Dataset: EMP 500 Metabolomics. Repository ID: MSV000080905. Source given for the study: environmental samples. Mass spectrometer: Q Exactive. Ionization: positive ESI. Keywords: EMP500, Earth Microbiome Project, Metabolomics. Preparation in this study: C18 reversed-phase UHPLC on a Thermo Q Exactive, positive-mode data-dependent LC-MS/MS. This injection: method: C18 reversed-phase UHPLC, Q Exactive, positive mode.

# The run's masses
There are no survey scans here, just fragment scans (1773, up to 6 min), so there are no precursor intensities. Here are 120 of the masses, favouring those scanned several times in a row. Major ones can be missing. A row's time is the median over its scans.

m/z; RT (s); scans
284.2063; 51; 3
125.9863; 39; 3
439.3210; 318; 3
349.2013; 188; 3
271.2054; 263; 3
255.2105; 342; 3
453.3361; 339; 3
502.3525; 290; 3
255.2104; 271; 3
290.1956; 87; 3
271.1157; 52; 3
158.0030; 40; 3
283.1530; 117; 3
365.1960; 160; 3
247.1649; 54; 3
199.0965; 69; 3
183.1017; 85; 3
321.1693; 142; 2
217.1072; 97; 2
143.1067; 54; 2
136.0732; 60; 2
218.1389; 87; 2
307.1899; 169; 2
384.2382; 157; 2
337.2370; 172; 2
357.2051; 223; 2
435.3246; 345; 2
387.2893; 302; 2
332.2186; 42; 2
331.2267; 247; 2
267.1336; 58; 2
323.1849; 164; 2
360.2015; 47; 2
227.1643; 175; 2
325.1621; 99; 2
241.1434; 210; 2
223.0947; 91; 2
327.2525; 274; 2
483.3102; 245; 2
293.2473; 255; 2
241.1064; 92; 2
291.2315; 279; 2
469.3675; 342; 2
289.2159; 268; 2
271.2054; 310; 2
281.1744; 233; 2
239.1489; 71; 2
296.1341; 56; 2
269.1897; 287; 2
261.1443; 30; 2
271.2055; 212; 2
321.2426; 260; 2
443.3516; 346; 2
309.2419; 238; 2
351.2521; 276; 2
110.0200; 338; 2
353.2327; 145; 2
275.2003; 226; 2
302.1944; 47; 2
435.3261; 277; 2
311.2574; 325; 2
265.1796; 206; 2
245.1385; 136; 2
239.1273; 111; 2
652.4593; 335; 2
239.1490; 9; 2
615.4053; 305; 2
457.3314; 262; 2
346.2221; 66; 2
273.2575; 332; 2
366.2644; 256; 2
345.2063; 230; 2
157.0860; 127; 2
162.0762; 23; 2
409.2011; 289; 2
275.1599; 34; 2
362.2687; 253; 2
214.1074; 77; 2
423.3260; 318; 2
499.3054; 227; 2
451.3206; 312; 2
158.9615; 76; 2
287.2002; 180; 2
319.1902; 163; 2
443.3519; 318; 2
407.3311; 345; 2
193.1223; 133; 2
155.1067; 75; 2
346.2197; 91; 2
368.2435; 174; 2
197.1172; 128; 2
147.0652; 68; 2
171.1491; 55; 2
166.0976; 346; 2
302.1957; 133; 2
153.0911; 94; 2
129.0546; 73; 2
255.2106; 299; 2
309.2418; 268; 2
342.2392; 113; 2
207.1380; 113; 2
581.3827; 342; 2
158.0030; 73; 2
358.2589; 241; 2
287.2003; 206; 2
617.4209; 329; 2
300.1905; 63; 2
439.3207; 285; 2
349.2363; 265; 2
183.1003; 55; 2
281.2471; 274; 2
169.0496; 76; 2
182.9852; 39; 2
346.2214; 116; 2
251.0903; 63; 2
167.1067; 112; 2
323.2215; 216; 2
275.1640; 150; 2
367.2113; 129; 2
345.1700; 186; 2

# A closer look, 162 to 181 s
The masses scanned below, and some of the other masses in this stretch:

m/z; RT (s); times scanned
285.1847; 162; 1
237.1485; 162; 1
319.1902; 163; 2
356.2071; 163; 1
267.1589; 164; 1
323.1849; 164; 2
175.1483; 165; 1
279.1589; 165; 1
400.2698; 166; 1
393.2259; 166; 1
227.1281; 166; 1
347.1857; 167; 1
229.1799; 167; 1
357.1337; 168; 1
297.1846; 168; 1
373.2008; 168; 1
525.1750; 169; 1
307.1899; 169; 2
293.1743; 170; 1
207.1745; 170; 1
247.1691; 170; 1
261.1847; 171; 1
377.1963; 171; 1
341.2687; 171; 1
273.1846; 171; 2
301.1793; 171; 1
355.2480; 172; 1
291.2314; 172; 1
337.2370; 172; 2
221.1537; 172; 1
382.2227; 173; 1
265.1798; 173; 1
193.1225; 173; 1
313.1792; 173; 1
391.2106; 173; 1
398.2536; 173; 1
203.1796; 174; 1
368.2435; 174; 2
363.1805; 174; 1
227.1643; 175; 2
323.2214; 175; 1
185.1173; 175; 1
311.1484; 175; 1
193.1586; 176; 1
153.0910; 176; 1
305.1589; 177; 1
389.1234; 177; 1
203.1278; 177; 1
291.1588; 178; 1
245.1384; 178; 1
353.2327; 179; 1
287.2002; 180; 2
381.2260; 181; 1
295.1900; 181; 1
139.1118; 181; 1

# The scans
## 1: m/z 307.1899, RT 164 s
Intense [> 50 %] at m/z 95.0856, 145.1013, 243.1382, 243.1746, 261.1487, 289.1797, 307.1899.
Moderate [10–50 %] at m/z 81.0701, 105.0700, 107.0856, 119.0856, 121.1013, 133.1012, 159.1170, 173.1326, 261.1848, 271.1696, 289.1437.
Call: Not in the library, but it fragments like Burrodin (C=C1C(=O)OC2CC(C)C3C(O)CC(=O)C3(C)CC12) offset by +42.0470 = +C3H6. Likely C18H26O4, observed as [M+H]+. The link is tentative.
Peak assignments:
  307.1899 precursor
  289.1797 C18H25O3+ loss of H2O
  271.1696 C18H23O2+ loss of 2 H2O
  261.1848 C17H25O2+ loss of CH2O2
  243.1746 C17H23O+ loss of CH2O2 + H2O
  119.0856 C9H11+ loss of C9H16O4
  107.0856 C8H11+
  105.0700 C8H9+
  95.0856 C7H11+
  81.0701 C6H9+

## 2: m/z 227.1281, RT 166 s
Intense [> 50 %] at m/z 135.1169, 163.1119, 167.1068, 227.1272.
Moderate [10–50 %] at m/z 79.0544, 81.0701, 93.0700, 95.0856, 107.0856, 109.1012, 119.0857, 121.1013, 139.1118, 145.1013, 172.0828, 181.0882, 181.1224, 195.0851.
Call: The ion is C12H19O4+.
Peak assignments:
  227.1272 precursor
  181.1224 C11H17O2+ loss of CH2O2
  167.1068 C10H15O2+ loss of C2H4O2
  163.1119 C11H15O+ loss of CH2O2 + H2O
  139.1118 C9H15O+ loss of C3H4O3
  119.0857 C9H11+ loss of C3H8O4
  109.1012 C8H13+ loss of C4H6O4
  107.0856 C8H11+ loss of C4H8O4
  95.0856 C7H11+ loss of C5H8O4
  93.0700 C7H9+ loss of C5H10O4
  81.0701 C6H9+ loss of C6H10O4
  79.0544 C6H7+ loss of C6H12O4

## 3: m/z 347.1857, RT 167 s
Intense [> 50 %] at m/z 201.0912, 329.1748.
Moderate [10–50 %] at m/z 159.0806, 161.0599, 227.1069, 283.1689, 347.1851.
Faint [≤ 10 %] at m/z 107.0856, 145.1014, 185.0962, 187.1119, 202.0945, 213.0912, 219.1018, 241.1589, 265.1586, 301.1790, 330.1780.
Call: The ion is C20H27O5+.
Peak assignments:
  347.1851 precursor
  329.1748 C20H25O4+ loss of H2O
  301.1790 C19H25O3+ loss of CH2O2
  283.1689 C19H23O2+ loss of CH2O2 + H2O
  265.1586 C19H21O+
  227.1069 C15H15O2+ loss of C5H12O3
  219.1018 C13H15O3+ loss of C7H12O2
  213.0912 C14H13O2+ loss of C6H14O3
  201.0912 C13H13O2+ loss of C7H14O3
  187.1119 C13H15O+ loss of C7H12O4
  161.0599 C10H9O2+ loss of C10H18O3
  159.0806 C11H11O+ loss of C9H16O4
  107.0856 C8H11+

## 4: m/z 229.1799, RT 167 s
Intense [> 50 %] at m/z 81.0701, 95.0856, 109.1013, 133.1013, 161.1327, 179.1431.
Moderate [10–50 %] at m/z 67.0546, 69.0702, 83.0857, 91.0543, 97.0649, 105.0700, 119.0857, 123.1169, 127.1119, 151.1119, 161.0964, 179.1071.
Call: C13H25O3+; most likely C13H24O3 as [M+H]+. No structure assigned.
Peak assignments:
  179.1431 C12H19O+
  161.1327 C12H17+
  151.1119 C10H15O+
  127.1119 C8H15O+ loss of C5H10O2
  119.0857 C9H11+
  109.1013 C8H13+ loss of C5H12O3
  105.0700 C8H9+
  97.0649 C6H9O+ loss of C7H16O2
  95.0856 C7H11+ loss of C6H14O3
  91.0543 C7H7+
  83.0857 C6H11+ loss of C7H14O3
  81.0701 C6H9+ loss of C7H16O3
  69.0702 C5H9+ loss of C8H16O3
  67.0546 C5H7+ loss of C8H18O3

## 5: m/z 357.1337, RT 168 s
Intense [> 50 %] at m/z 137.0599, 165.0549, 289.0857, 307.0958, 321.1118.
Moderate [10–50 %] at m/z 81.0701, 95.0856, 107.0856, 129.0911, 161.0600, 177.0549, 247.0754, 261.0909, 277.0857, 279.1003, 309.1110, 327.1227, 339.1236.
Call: The ion is C20H21O6+.
Peak assignments:
  339.1236 C20H19O5+ loss of H2O
  327.1227 C19H19O5+ loss of CH2O
  321.1118 C20H17O4+ loss of 2 H2O
  307.0958 C19H15O4+
  289.0857 C19H13O3+
  277.0857 C18H13O3+
  261.0909 C18H13O2+
  247.0754 C17H11O2+
  177.0549 C10H9O3+ loss of C10H12O3
  165.0549 C9H9O3+ loss of C11H12O3
  161.0600 C10H9O2+ loss of C10H12O4
  137.0599 C8H9O2+
  129.0911 C7H13O2+
  107.0856 C8H11+
  95.0856 C7H11+
  81.0701 C6H9+

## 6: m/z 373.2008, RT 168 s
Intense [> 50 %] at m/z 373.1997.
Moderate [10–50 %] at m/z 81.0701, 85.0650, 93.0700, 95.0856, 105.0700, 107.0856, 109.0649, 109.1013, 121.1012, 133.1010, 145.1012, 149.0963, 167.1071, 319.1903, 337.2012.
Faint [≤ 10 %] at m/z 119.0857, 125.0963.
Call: The ion is C22H29O5+.
Peak assignments:
  373.1997 precursor
  319.1903 C19H27O4+ loss of C3H2O
  167.1071 C10H15O2+
  125.0963 C8H13O+
  119.0857 C9H11+
  109.1013 C8H13+
  109.0649 C7H9O+
  107.0856 C8H11+
  105.0700 C8H9+
  95.0856 C7H11+
  93.0700 C7H9+
  85.0650 C5H9O+
  81.0701 C6H9+

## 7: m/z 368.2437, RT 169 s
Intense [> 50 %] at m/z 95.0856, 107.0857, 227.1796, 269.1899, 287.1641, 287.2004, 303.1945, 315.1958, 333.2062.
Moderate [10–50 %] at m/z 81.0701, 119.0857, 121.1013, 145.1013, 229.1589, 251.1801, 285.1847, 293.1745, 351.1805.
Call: C20H34NO5+; most likely C20H30O5 as [M+NH4]+. No structure assigned.
Peak assignments:
  333.2062 C20H29O4+ loss of H2O + NH3
  315.1958 C20H27O3+ loss of 2 H2O + NH3
  303.1945 C19H27O3+
  293.1745 C17H25O4+ loss of C3H9NO
  287.2004 C19H27O2+
  287.1641 C18H23O3+
  285.1847 C19H25O2+
  269.1899 C19H25O+
  251.1801 C19H23+
  227.1796 C17H23+
  119.0857 C9H11+
  107.0857 C8H11+
  95.0856 C7H11+
  81.0701 C6H9+

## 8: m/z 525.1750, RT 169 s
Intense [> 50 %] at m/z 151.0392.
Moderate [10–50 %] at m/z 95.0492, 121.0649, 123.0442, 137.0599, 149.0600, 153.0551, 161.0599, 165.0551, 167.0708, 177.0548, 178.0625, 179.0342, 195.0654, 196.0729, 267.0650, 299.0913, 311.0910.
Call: The ion is C28H29O10+.
Peak assignments:
  311.0910 C18H15O5+
  299.0913 C17H15O5+
  267.0650 C16H11O4+
  196.0729 C10H12O4+•
  195.0654 C10H11O4+
  179.0342 C9H7O4+
  178.0625 C10H10O3+•
  177.0548 C10H9O3+
  167.0708 C9H11O3+
  165.0551 C9H9O3+
  161.0599 C10H9O2+
  153.0551 C8H9O3+
  151.0392 C8H7O3+
  149.0600 C9H9O2+
  137.0599 C8H9O2+
  123.0442 C7H7O2+
  121.0649 C8H9O+
  95.0492 C6H7O+

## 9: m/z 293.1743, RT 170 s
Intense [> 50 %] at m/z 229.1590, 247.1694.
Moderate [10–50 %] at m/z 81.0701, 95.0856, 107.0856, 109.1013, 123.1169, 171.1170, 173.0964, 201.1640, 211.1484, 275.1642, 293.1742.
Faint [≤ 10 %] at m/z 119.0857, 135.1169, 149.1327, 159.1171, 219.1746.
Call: The ion is C17H25O4+.
Peak assignments:
  293.1742 precursor
  275.1642 C17H23O3+ loss of H2O
  247.1694 C16H23O2+ loss of CH2O2
  229.1590 C16H21O+ loss of CH2O2 + H2O
  219.1746 C15H23O+ loss of C2H2O3
  211.1484 C16H19+
  201.1640 C15H21+ loss of C2H4O4
  173.0964 C12H13O+ loss of C5H12O3
  171.1170 C13H15+ loss of C4H10O4
  149.1327 C11H17+ loss of C6H8O4
  119.0857 C9H11+ loss of C8H14O4
  109.1013 C8H13+ loss of C9H12O4
  107.0856 C8H11+ loss of C9H14O4
  95.0856 C7H11+ loss of C10H14O4
  81.0701 C6H9+

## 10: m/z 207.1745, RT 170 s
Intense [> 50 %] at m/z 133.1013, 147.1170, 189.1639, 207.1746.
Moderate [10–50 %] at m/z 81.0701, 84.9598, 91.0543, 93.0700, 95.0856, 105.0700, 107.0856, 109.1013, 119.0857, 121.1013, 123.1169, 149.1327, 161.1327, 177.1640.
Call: The ion is C14H23O+.
Peak assignments:
  207.1746 precursor
  189.1639 C14H21+ loss of H2O
  177.1640 C13H21+ loss of CH2O
  161.1327 C12H17+ loss of C2H6O
  149.1327 C11H17+ loss of C3H6O
  119.0857 C9H11+ loss of C5H12O
  109.1013 C8H13+ loss of C6H10O
  107.0856 C8H11+ loss of C6H12O
  105.0700 C8H9+ loss of C6H14O
  95.0856 C7H11+ loss of C7H12O
  93.0700 C7H9+ loss of C7H14O
  91.0543 C7H7+ loss of C7H16O
  81.0701 C6H9+ loss of C8H14O

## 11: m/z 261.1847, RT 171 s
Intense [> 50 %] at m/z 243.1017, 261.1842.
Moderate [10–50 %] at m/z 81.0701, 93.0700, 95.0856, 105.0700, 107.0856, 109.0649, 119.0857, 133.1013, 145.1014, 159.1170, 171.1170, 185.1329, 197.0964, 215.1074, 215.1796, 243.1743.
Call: Ion formula probably C17H25O2+.
Peak assignments:
  261.1842 precursor
  243.1743 C17H23O+ loss of H2O
  215.1796 C16H23+ loss of CH2O2
  185.1329 C14H17+ loss of C3H8O2
  171.1170 C13H15+ loss of C4H10O2
  119.0857 C9H11+ loss of C8H14O2
  109.0649 C7H9O+ loss of C10H16O
  107.0856 C8H11+ loss of C9H14O2
  105.0700 C8H9+ loss of C9H16O2
  95.0856 C7H11+ loss of C10H14O2
  93.0700 C7H9+ loss of C10H16O2
  81.0701 C6H9+ loss of C11H16O2

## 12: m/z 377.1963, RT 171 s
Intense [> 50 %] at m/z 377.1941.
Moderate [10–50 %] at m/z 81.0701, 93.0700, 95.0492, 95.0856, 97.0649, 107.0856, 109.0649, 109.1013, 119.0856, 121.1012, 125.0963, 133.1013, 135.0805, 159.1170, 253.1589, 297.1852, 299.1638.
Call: The ion is C21H29O6+.
Peak assignments:
  377.1941 precursor
  299.1638 C19H23O3+ loss of C2H6O3
  297.1852 C20H25O2+ loss of CH4O4
  253.1589 C18H21O+ loss of C3H8O5
  135.0805 C9H11O+
  125.0963 C8H13O+
  119.0856 C9H11+
  109.1013 C8H13+
  109.0649 C7H9O+
  107.0856 C8H11+
  97.0649 C6H9O+
  95.0856 C7H11+
  95.0492 C6H7O+
  93.0700 C7H9+
  81.0701 C6H9+

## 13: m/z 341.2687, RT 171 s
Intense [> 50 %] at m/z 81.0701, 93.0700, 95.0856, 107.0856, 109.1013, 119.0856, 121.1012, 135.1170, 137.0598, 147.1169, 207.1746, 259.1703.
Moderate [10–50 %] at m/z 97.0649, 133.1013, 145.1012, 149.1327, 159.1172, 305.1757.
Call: C20H37O4+; most likely C20H36O4 as [M+H]+. No structure assigned.
Peak assignments:
  207.1746 C14H23O+ loss of C6H14O3
  149.1327 C11H17+ loss of C9H20O4
  137.0598 C8H9O2+
  119.0856 C9H11+
  109.1013 C8H13+
  107.0856 C8H11+
  97.0649 C6H9O+
  95.0856 C7H11+
  93.0700 C7H9+
  81.0701 C6H9+

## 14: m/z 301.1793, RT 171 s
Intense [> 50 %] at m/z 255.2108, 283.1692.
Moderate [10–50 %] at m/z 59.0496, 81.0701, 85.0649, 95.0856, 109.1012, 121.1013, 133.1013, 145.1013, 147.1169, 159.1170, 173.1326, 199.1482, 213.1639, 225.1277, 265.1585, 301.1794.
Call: The ion is C19H25O3+. Another ion of the same compound would help confirm this.
Peak assignments:
  301.1794 precursor
  283.1692 C19H23O2+ loss of H2O
  265.1585 C19H21O+ loss of 2 H2O
  225.1277 C16H17O+ loss of C3H8O2
  213.1639 C16H21+ loss of C3H4O3
  199.1482 C15H19+ loss of C4H6O3
  109.1012 C8H13+ loss of C11H12O3
  95.0856 C7H11+
  85.0649 C5H9O+
  81.0701 C6H9+
  59.0496 C3H7O+

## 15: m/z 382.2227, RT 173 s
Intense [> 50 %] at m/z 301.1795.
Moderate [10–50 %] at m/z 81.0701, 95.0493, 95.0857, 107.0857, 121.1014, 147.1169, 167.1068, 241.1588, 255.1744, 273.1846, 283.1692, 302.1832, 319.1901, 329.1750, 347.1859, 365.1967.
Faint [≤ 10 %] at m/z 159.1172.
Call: C20H32NO6+; most likely C20H28O6 as [M+NH4]+. No structure assigned.
Peak assignments:
  365.1967 C20H29O6+ loss of NH3
  347.1859 C20H27O5+ loss of H2O + NH3
  329.1750 C20H25O4+ loss of 2 H2O + NH3
  319.1901 C19H27O4+ loss of CH5NO2
  301.1795 C19H25O3+
  283.1692 C19H23O2+
  273.1846 C18H25O2+ loss of C2H7NO4
  255.1744 C18H23O+
  241.1588 C17H21O+
  167.1068 C10H15O2+
  107.0857 C8H11+
  95.0857 C7H11+
  95.0493 C6H7O+
  81.0701 C6H9+

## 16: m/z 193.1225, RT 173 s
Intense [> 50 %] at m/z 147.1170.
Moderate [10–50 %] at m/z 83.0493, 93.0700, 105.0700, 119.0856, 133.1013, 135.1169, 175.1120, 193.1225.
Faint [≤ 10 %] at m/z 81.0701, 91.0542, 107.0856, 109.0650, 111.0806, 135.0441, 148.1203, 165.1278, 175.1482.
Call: The ion is C12H17O2+.
Peak assignments:
  193.1225 precursor
  175.1120 C12H15O+ loss of H2O
  135.0441 C8H7O2+ loss of C4H10
  119.0856 C9H11+ loss of C3H6O2
  111.0806 C7H11O+ loss of C5H6O
  107.0856 C8H11+ loss of C4H6O2
  105.0700 C8H9+ loss of C4H8O2
  93.0700 C7H9+ loss of C5H8O2
  83.0493 C5H7O+ loss of C7H10O
  81.0701 C6H9+ loss of C6H8O2

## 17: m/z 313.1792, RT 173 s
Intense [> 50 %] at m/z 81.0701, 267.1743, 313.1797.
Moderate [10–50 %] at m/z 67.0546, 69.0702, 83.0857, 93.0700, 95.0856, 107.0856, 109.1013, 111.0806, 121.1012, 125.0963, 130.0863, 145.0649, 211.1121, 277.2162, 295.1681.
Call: Neutral losses: H2O to 295.1681, CH2O2 to 267.1743. Low-mass fragments fit 125.0963 C8H13O+, 111.0806 C7H11O+, 109.1013 C8H13+, 107.0856 C8H11+, 95.0856 C7H11+, 93.0700 C7H9+, 83.0857 C6H11+, 81.0701 C6H9+, 69.0702 C5H9+, 67.0546 C5H7+.

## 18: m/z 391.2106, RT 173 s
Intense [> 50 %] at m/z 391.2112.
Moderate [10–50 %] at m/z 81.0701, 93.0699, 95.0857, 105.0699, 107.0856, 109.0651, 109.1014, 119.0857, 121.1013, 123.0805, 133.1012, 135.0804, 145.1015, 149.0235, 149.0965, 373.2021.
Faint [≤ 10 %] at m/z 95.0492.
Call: Ion formula probably C22H31O6+.
Peak assignments:
  391.2112 precursor
  373.2021 C22H29O5+ loss of H2O
  149.0235 C8H5O3+
  135.0804 C9H11O+
  123.0805 C8H11O+
  119.0857 C9H11+
  109.1014 C8H13+
  109.0651 C7H9O+
  107.0856 C8H11+
  105.0699 C8H9+
  95.0857 C7H11+
  95.0492 C6H7O+
  93.0699 C7H9+
  81.0701 C6H9+

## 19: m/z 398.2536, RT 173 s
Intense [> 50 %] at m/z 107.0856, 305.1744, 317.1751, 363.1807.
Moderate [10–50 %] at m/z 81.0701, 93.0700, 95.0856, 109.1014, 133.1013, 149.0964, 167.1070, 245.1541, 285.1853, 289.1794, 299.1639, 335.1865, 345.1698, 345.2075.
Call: Ion formula probably C21H36NO6+.
Peak assignments:
  345.2075 C21H29O4+ loss of 2 H2O + NH3
  335.1865 C19H27O5+
  317.1751 C19H25O4+
  305.1744 C18H25O4+
  299.1639 C19H23O3+
  289.1794 C18H25O3+
  285.1853 C19H25O2+
  167.1070 C10H15O2+
  109.1014 C8H13+
  107.0856 C8H11+
  95.0856 C7H11+
  93.0700 C7H9+
  81.0701 C6H9+

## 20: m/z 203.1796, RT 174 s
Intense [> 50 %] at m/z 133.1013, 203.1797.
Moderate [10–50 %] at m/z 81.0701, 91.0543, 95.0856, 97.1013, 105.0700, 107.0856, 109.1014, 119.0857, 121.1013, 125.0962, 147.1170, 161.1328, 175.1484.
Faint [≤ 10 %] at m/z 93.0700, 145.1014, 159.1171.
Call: The ion is C15H23+.
Peak assignments:
  203.1797 precursor
  175.1484 C13H19+ loss of C2H4
  161.1328 C12H17+ loss of C3H6
  119.0857 C9H11+ loss of C6H12
  109.1014 C8H13+ loss of C7H10
  107.0856 C8H11+ loss of C7H12
  105.0700 C8H9+ loss of C7H14
  97.1013 C7H13+ loss of C8H10
  95.0856 C7H11+ loss of C8H12
  93.0700 C7H9+ loss of C8H14
  91.0543 C7H7+ loss of C8H16
  81.0701 C6H9+ loss of C9H14

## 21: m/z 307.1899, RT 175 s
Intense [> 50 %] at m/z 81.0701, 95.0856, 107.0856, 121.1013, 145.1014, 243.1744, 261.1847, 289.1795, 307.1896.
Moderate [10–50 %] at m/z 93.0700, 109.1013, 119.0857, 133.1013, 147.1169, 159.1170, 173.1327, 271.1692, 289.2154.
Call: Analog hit: alprostadil | CCCCCC(O)C=CC1C(O)CC(=O)C1CCCCCCC(=O)O | [M+H-H2O]+ | delta -30.0470 | -C2H6. That gives C18H27O4+. Treat the relationship as a lead only.
Peak assignments:
  307.1896 precursor
  289.1795 C18H25O3+ loss of H2O
  271.1692 C18H23O2+ loss of 2 H2O
  261.1847 C17H25O2+ loss of CH2O2
  243.1744 C17H23O+ loss of CH2O2 + H2O
  119.0857 C9H11+ loss of C9H16O4
  109.1013 C8H13+ loss of C10H14O4
  107.0856 C8H11+
  95.0856 C7H11+
  93.0700 C7H9+
  81.0701 C6H9+

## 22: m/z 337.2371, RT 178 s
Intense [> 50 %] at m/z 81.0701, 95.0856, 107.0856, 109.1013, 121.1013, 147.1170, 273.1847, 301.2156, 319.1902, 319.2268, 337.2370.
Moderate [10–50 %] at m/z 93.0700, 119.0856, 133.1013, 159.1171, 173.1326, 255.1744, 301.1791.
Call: C20H33O4+; most likely C20H32O4 as [M+H]+. No structure assigned.
Peak assignments:
  337.2370 precursor
  319.2268 C20H31O3+ loss of H2O
  301.2156 C20H29O2+ loss of 2 H2O
  273.1847 C18H25O2+
  255.1744 C18H23O+
  119.0856 C9H11+
  109.1013 C8H13+
  107.0856 C8H11+
  95.0856 C7H11+
  93.0700 C7H9+
  81.0701 C6H9+

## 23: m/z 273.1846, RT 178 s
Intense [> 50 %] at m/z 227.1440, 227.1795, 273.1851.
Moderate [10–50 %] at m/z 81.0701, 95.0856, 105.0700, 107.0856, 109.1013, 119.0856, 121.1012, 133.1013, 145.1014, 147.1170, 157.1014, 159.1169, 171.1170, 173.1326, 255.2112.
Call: The ion is C18H25O2+.
Peak assignments:
  273.1851 precursor
  227.1795 C17H23+ loss of CH2O2
  227.1440 C16H19O+ loss of C2H6O
  171.1170 C13H15+ loss of C5H10O2
  157.1014 C12H13+ loss of C6H12O2
  119.0856 C9H11+ loss of C9H14O2
  109.1013 C8H13+ loss of C10H12O2
  107.0856 C8H11+ loss of C10H14O2
  105.0700 C8H9+ loss of C10H16O2
  95.0856 C7H11+ loss of C11H14O2
  81.0701 C6H9+ loss of C12H16O2

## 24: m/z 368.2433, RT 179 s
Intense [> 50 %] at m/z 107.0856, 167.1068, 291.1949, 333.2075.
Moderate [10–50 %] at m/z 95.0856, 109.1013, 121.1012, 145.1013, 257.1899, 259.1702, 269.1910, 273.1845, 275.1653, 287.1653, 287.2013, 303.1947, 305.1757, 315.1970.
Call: C20H34NO5+; most likely C20H30O5 as [M+NH4]+. No structure assigned.
Ranked candidates for C20H30O5 [M+NH4]+:
  0.07 CC1C(=O)C23CCC4C(C)(C(=O)O)CCCC4(C)C2(O)CC(O)C1C3
  0.06 CC1(C(=O)O)CCCC2(C)C3CCC4(CO)CC3(CCC12)CC(=O)O4
  0.87 none of these
Peak assignments:
  333.2075 C20H29O4+ loss of H2O + NH3
  315.1970 C20H27O3+ loss of 2 H2O + NH3
  305.1757 C18H25O4+
  303.1947 C19H27O3+
  291.1949 C18H27O3+ loss of C2H7NO2
  287.2013 C19H27O2+
  287.1653 C18H23O3+
  275.1653 C17H23O3+
  273.1845 C18H25O2+
  269.1910 C19H25O+
  259.1702 C17H23O2+
  257.1899 C18H25O+
  167.1068 C10H15O2+
  109.1013 C8H13+
  107.0856 C8H11+
  95.0856 C7H11+

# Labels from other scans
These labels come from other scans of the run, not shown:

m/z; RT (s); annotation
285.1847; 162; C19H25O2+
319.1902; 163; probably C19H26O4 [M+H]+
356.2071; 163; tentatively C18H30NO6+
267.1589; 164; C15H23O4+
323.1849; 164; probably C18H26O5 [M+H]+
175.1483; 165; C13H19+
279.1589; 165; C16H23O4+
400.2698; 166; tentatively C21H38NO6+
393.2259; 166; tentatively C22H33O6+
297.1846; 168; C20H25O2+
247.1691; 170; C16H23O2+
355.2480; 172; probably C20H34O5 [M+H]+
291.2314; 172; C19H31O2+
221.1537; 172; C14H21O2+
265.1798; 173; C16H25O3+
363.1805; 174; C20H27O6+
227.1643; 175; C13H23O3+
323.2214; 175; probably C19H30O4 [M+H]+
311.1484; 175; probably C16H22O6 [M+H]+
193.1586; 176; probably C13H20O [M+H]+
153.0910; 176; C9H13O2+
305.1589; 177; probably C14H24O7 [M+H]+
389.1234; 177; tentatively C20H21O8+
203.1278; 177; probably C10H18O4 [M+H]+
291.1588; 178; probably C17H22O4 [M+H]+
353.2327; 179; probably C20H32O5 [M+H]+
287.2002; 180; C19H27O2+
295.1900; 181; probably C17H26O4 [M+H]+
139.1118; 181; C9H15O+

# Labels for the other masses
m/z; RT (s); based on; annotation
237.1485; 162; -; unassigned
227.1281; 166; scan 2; C12H19O4+
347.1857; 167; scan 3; C20H27O5+
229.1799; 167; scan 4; probably C13H24O3 [M+H]+
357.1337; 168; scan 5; C20H21O6+
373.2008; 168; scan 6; C22H29O5+
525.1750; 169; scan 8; C28H29O10+
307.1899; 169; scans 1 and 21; probably C18H26O4 [M+H]+
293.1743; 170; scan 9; C17H25O4+
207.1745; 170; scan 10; C14H23O+
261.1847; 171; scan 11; tentatively C17H25O2+
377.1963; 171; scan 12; C21H29O6+
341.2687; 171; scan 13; probably C20H36O4 [M+H]+
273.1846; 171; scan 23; C18H25O2+
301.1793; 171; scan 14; probably C19H25O3+
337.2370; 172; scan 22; probably C20H32O4 [M+H]+
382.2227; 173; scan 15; probably C20H28O6 [M+NH4]+
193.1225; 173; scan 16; C12H17O2+
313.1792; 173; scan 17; unassigned
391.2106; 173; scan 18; tentatively C22H31O6+
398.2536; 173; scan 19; tentatively C21H36NO6+
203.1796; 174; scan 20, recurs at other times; C15H23+ (perhaps background, or a peak's tail)
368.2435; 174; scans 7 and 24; probably C20H30O5 [M+NH4]+
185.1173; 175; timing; probably [M+H-H2O]+ of the molecule that gives 203.1278 (C10H18O4)
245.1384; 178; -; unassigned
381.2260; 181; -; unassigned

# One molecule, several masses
- At 177 s, 2 masses probably come from one molecule, C10H18O4: 203.1278 [M+H]+ and 185.1173 [M+H-H2O]+.